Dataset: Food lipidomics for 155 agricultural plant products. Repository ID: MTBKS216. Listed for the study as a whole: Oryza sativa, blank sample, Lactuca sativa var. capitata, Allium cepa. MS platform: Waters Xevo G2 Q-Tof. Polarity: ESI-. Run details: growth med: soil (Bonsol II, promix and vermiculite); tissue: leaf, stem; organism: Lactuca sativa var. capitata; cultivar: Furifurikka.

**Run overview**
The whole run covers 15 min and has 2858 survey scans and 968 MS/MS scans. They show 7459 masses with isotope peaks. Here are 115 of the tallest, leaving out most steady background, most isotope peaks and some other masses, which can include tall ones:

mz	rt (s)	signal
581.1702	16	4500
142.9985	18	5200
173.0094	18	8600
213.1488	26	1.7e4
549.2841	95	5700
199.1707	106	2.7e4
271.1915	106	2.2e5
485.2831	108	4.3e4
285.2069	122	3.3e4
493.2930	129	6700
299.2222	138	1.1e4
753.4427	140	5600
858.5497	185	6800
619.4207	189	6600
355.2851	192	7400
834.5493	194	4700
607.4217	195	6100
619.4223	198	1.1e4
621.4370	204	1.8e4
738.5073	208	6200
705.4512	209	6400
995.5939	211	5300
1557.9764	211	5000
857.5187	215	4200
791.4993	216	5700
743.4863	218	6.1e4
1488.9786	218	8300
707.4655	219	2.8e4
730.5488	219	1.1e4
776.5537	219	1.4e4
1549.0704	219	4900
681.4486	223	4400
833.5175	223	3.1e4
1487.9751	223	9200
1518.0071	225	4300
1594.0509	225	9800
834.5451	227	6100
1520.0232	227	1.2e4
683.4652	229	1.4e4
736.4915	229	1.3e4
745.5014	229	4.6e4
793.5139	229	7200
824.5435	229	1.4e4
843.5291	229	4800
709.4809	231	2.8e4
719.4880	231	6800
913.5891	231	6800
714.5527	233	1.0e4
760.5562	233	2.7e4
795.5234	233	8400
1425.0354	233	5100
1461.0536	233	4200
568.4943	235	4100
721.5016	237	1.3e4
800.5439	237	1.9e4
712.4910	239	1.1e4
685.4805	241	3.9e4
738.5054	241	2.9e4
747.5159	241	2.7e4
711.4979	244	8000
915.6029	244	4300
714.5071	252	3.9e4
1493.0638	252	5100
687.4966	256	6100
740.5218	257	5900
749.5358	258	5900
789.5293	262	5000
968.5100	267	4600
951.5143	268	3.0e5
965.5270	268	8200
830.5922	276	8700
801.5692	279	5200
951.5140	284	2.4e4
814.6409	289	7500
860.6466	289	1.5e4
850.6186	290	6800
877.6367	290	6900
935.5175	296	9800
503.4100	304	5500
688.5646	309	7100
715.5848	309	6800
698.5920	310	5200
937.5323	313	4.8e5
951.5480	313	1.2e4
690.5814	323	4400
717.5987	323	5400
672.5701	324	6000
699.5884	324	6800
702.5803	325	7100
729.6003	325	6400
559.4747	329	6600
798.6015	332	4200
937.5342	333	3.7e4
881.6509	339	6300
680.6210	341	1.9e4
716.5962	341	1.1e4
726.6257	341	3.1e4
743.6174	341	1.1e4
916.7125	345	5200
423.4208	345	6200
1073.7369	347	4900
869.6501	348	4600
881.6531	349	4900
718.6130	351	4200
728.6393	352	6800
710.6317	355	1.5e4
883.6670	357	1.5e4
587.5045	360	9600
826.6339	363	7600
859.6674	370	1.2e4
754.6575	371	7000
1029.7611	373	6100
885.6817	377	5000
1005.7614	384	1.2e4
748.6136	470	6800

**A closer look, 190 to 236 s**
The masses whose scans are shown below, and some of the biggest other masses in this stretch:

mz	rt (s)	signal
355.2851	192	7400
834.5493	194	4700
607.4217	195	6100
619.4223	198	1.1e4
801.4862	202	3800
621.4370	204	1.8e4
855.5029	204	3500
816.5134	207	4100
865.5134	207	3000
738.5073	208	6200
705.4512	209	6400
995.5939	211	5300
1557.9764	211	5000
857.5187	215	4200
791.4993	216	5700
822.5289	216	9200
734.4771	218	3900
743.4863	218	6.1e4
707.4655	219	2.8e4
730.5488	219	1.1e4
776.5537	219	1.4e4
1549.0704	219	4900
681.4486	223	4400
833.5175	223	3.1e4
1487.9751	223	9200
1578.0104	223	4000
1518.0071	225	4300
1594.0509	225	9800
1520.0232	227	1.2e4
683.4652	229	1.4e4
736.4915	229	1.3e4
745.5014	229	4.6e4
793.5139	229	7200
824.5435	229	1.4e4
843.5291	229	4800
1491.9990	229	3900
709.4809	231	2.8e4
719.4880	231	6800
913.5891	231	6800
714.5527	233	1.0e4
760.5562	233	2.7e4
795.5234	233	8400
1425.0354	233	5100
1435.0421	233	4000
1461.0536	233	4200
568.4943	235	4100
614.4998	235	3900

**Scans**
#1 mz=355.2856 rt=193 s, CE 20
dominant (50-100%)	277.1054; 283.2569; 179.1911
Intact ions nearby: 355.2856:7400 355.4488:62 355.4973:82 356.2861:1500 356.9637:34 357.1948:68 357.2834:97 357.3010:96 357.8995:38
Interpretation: Ion formula probably C21H39O4-. Some main peaks are unassigned, so the spectrum may be mixed.

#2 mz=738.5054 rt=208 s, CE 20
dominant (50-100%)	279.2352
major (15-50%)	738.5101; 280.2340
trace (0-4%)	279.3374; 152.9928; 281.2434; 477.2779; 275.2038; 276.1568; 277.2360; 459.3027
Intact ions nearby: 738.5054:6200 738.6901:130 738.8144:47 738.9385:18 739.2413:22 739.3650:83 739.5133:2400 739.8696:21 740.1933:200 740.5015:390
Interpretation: Ion C41H73NO8P-, likely [M-H]- of C41H74NO8P; structure open. (p = 0.98) Likely class: Glycerophospholipids.

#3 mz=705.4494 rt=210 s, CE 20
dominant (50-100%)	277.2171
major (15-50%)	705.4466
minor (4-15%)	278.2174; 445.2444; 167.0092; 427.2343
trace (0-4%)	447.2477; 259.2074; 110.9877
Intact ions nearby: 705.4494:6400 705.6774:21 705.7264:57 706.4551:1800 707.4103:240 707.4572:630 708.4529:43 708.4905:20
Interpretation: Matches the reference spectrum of *OCC(COP(=O)(O)OC)O* with * = 2 chains, 36:6 in total: C40H67O8P, ion [M-H]-.

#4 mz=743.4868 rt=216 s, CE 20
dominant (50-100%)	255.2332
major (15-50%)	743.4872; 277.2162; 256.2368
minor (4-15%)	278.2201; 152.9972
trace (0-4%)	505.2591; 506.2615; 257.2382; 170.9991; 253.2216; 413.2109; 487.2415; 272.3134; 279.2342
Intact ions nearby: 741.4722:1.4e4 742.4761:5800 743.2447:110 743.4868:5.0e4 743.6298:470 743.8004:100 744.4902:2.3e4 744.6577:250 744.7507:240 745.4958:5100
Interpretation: Peaks explained: 277.2162 C18H29O2-, 255.2332 C16H31O2-. Lipid: PG 16:0_18:3 (C40H73O10P, [M-H]-).

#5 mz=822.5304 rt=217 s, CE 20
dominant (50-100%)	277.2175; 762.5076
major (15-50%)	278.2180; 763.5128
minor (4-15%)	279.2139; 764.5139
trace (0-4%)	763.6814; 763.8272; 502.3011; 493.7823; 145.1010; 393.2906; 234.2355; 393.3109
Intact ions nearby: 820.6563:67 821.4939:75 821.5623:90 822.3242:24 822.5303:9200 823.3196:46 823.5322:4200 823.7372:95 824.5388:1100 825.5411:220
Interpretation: Fragments: 762.5076 C43H73NO8P-, 277.2175 C18H29O2-. Level 3: PC 18:3_18:3 | C44H76NO8P | [M+HCOO]-.

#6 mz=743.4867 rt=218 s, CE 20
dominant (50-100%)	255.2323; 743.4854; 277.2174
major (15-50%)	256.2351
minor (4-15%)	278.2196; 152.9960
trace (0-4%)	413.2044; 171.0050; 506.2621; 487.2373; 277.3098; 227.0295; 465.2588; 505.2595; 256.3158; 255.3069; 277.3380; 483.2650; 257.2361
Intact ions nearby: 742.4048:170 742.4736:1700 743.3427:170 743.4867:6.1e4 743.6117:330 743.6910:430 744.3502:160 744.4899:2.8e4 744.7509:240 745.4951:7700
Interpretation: Peaks explained: 277.2174 C18H29O2-, 255.2323 C16H31O2-, 152.9960 C3H6O5P-. Fragments are those of a phosphatidylglycerol (or its isomer BMP). Mass fits PG 16:0_18:3, C40H73O10P, as [M-H]-.

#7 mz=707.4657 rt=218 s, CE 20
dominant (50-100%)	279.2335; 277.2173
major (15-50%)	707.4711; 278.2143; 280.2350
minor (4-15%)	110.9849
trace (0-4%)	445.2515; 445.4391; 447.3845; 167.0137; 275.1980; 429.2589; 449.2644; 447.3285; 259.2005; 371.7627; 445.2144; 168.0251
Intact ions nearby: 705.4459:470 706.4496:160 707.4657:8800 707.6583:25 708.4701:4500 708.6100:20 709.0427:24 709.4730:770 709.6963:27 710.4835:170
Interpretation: Ion C40H68O8P-, likely [M-H]- of C40H69O8P; structure open. (p = 1.00). Likely class: Glycerophospholipids.
Ranked candidates for C40H69O8P [M-H]-:
16% CCCCCC=CCC=CCC=CCCCCC(=O)OCC(COP(=O)(O)OC)OC(=O)CCCCCCCC=CCC=CCCCCC (in silico)
84% none of these

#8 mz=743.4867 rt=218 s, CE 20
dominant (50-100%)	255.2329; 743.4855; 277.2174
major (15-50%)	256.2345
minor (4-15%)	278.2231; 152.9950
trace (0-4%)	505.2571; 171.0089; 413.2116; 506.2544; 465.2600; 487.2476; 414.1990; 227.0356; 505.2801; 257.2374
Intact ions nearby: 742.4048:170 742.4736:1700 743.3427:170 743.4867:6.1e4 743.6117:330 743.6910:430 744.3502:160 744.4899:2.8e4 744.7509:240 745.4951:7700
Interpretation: Assigned product ions: 277.2174 C18H29O2-, 255.2329 C16H31O2-. PG 16:0_18:3, C40H73O10P, [M-H]-; phosphatidylglycerol (or its isomer BMP) by its class-specific fragments.

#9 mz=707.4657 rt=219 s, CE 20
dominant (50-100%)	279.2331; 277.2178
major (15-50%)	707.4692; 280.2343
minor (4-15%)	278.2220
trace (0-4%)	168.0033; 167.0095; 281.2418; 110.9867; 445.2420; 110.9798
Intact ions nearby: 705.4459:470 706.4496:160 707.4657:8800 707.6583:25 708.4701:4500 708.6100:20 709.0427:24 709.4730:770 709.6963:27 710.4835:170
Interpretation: Assigned product ions: 279.2331 C18H31O2-, 277.2178 C18H29O2-. Ion C40H68O8P-, likely [M-H]- of C40H69O8P; structure open. (p = 1.00). Likely class: Glycerophospholipids.
Ranked candidates for C40H69O8P [M-H]-:
16% CCCCCC=CCC=CCC=CCCCCC(=O)OCC(COP(=O)(O)OC)OC(=O)CCCCCCCC=CCC=CCCCCC (in silico)
84% none of these

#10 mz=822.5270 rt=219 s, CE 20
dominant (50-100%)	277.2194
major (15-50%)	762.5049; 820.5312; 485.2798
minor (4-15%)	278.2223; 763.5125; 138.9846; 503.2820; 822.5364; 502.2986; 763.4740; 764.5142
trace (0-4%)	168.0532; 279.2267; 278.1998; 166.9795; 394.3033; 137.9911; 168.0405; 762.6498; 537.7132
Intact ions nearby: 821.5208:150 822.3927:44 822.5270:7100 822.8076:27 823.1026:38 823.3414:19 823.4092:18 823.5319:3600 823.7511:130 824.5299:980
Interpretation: Assigned ions: 762.5049 C43H73NO8P-, 485.2798 C29H42O4P-. Lipid: PC 18:3_18:3 (C44H76NO8P, [M+HCOO]-).

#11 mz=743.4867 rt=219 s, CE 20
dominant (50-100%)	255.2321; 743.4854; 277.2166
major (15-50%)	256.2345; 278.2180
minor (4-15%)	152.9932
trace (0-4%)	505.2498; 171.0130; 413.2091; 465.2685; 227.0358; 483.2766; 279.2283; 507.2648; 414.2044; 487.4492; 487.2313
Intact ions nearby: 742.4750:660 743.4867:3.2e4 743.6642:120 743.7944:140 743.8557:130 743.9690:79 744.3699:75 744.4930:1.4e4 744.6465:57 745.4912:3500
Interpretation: Composition C40H72O10P-; not identified further. (p = 1.00) Likely class: Glycerophospholipids.

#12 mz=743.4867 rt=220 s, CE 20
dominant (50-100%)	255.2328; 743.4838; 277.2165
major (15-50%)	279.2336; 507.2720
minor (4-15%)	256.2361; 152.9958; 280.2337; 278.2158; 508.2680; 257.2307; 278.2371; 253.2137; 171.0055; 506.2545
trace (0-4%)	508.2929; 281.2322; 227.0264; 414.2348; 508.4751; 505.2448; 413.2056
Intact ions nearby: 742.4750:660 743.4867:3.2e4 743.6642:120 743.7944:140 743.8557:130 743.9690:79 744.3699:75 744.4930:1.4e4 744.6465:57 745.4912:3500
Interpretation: The fragments point to phosphatidylglycerol (or its isomer BMP): PG 16:0_18:3, C40H73O10P, [M-H]-.

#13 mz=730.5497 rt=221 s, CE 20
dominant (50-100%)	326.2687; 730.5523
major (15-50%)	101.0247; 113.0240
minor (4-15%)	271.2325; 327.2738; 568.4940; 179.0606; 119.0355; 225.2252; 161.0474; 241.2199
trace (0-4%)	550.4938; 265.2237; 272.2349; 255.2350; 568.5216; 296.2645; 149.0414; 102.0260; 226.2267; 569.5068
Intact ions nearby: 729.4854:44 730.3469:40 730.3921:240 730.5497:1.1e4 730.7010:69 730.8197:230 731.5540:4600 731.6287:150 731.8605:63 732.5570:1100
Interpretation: Assigned ions: 568.4940 C34H66NO5-, 326.2687 C19H36NO3-, 113.0240 C5H5O3-, 101.0247 C4H5O3-. Ion C40H76NO10-, likely [M-H]- of C40H77NO10; structure open. (p = 0.96)

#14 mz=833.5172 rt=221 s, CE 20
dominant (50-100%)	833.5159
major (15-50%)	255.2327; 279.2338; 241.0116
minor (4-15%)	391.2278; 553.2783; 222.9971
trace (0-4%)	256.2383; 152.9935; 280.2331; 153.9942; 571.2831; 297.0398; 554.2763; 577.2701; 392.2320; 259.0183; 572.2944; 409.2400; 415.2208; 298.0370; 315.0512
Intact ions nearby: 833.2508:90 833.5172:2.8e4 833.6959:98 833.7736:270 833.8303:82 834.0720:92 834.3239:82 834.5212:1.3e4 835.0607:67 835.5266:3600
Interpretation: Assigned product ions: 279.2338 C18H31O2-, 255.2327 C16H31O2-, 241.0116 C6H10O8P-. [M-H]- of PI 16:0_18:2, C43H79O13P (rule-based lipid annotation).

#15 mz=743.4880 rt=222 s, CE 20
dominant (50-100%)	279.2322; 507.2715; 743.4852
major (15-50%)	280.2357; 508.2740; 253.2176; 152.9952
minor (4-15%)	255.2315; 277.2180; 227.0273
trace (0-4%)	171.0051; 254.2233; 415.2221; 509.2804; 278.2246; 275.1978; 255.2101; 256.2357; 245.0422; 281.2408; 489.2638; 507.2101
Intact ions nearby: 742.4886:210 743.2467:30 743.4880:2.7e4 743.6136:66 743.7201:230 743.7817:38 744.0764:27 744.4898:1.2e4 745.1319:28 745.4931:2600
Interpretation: [M-H]- of PG 34:3, C40H73O10P (rule-based lipid annotation).

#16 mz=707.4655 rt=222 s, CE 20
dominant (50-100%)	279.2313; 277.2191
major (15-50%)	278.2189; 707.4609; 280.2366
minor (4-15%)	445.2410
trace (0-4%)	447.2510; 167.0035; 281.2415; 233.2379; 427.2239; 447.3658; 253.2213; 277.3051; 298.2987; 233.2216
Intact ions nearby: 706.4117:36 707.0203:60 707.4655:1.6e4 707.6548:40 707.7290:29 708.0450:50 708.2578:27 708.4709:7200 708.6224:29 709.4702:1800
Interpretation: Ion C40H68O8P-, likely [M-H]- of C40H69O8P; structure open. (p = 1.00). Likely class: Glycerophospholipids.
Ranked candidates for C40H69O8P [M-H]-:
16% CCCCCC=CCC=CCC=CCCCCC(=O)OCC(COP(=O)(O)OC)OC(=O)CCCCCCCC=CCC=CCCCCC (in silico)
84% none of these

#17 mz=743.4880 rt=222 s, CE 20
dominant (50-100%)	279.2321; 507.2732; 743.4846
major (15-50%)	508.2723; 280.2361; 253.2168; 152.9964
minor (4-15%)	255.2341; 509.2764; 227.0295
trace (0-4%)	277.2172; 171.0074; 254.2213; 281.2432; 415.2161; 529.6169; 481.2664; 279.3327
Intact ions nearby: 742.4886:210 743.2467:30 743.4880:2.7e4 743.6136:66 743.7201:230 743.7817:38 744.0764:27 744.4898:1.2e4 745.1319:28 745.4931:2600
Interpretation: Level 3: PG 16:1_18:2 | C40H73O10P | [M-H]-.

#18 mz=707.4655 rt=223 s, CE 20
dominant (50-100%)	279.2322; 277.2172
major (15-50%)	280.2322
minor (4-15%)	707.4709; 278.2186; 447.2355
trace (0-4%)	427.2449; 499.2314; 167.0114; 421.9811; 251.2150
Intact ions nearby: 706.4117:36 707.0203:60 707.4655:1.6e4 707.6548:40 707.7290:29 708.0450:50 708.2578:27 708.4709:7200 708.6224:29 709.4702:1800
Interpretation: Assigned ions: 279.2322 C18H31O2-, 277.2172 C18H29O2-. Ion C40H68O8P-, likely [M-H]- of C40H69O8P; structure open. (p = 1.00).
Ranked candidates for C40H69O8P [M-H]-:
16% CCCCCC=CCC=CCC=CCCCCC(=O)OCC(COP(=O)(O)OC)OC(=O)CCCCCCCC=CCC=CCCCCC (in silico)
84% none of these

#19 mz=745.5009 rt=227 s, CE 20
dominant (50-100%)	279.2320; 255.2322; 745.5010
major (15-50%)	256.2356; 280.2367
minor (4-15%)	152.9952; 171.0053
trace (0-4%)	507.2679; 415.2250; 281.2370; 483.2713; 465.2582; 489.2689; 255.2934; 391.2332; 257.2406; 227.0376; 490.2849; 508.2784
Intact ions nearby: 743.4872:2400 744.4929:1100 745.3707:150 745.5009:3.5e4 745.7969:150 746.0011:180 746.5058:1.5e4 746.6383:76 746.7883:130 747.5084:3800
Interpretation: The fragments point to phosphatidylglycerol (or its isomer BMP): PG 16:0_18:2, C40H75O10P, [M-H]-.

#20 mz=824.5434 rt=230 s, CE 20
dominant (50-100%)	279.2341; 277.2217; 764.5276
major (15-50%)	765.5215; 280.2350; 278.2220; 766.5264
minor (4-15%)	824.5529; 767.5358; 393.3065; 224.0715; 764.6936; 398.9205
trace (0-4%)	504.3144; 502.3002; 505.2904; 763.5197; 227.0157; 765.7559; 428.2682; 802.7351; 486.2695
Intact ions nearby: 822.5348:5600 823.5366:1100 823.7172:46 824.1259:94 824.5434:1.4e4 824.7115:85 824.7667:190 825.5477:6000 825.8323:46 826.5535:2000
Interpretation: [M+HCOO]- of PC 36:5, C44H78NO8P; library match, given at the level the spectrum supports.

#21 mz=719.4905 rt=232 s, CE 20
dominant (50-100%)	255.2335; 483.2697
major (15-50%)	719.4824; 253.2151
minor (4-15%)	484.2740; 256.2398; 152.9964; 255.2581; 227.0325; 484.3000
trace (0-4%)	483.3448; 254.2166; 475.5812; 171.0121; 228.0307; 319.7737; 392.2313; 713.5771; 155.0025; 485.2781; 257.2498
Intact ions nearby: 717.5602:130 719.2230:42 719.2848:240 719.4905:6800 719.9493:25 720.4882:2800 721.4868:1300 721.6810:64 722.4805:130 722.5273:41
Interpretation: Ion C38H72O10P-, likely [M-H]- of C38H73O10P; structure open. (p = 0.99) Likely class: Glycerophospholipids.

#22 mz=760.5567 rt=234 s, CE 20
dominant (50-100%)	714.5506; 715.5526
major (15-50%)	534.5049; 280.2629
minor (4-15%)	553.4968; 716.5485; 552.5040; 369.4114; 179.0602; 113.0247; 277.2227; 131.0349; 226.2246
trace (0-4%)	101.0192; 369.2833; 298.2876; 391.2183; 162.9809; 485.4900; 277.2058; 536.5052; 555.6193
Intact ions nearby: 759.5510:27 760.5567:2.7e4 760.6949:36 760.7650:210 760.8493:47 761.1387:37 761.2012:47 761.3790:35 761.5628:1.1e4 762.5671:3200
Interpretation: Composition C41H78NO11-; not identified further. (p = 0.99) Likely class: Sphingolipids.

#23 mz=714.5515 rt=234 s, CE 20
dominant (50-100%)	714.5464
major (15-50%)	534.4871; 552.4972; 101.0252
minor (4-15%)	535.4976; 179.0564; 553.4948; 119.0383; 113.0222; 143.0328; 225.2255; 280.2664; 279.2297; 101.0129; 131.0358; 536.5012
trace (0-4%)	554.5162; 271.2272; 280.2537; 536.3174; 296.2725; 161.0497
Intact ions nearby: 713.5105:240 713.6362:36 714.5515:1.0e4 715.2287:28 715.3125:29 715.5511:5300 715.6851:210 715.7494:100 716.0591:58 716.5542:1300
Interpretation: Appears at about the same time as scan 22, whose fragments include this mass, so it may be a piece formed before the scan. From this scan alone: Assigned ions: 552.4972 C34H66NO4-, 534.4871 C34H64NO3-, 179.0564 C6H11O6-, 101.0252 C4H5O3-. Ion C40H76NO9-, likely [M-H]- of C40H77NO9; structure open. (p = 0.97) Likely class: Sphingolipids.

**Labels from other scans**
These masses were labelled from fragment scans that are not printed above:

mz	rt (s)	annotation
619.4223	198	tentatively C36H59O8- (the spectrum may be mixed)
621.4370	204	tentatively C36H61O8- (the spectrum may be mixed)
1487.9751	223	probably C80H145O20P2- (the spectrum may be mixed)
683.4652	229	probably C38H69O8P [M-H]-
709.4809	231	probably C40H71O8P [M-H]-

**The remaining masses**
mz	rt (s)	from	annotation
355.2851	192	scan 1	tentatively C21H39O4- (the spectrum may be mixed)
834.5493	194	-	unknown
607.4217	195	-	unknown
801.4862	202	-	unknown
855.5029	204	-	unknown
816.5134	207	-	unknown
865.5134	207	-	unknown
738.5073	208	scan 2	probably C41H74NO8P [M-H]-
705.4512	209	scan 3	probably C40H67O8P [M-H]-
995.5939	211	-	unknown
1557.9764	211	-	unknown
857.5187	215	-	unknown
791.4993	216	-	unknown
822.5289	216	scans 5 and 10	PC 18:3_18:3, C44H76NO8P [M+HCOO]-
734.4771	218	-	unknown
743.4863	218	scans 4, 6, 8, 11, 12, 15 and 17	PG 16:0_18:3 or its isomer BMP, C40H73O10P [M-H]-
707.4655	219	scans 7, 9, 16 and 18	probably C40H69O8P [M-H]-
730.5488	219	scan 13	probably C40H77NO10 [M-H]-
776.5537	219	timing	probably [M+HCOO]- of the molecule that gives 730.5488 (C40H77NO10)
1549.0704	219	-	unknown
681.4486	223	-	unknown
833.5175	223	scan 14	PI 16:0_18:2, C43H79O13P [M-H]-
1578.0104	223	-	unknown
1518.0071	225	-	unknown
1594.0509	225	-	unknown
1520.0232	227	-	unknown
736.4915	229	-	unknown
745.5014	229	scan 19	PG 16:0_18:2 or its isomer BMP, C40H75O10P [M-H]-
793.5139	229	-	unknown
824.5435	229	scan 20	putatively PC 36:5, C44H78NO8P [M+HCOO]-
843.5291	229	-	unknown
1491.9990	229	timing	probably [2M-H]- of the molecule that gives 745.5014 (PG 16:0_18:2 or its isomer BMP)
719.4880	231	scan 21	probably C38H73O10P [M-H]-
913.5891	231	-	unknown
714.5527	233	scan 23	probably C40H77NO9 [M-H]-
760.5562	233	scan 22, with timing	probably [M+HCOO]- of the molecule that gives 714.5527 (C40H77NO9)
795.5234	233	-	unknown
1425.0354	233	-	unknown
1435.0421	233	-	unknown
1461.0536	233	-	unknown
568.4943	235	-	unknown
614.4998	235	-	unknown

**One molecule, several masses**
- At 219 s, 2 masses probably come from one molecule, C40H77NO10: 730.5488 [M-H]- and 776.5537 [M+HCOO]-.
- At 229 s, 2 masses probably come from one molecule, PG 16:0_18:2 or its isomer BMP (C40H75O10P): 745.5014 [M-H]- and 1491.9990 [2M-H]-.
- At 233 s, 2 masses probably come from one molecule, C40H77NO9: 714.5527 [M-H]- and 760.5562 [M+HCOO]-.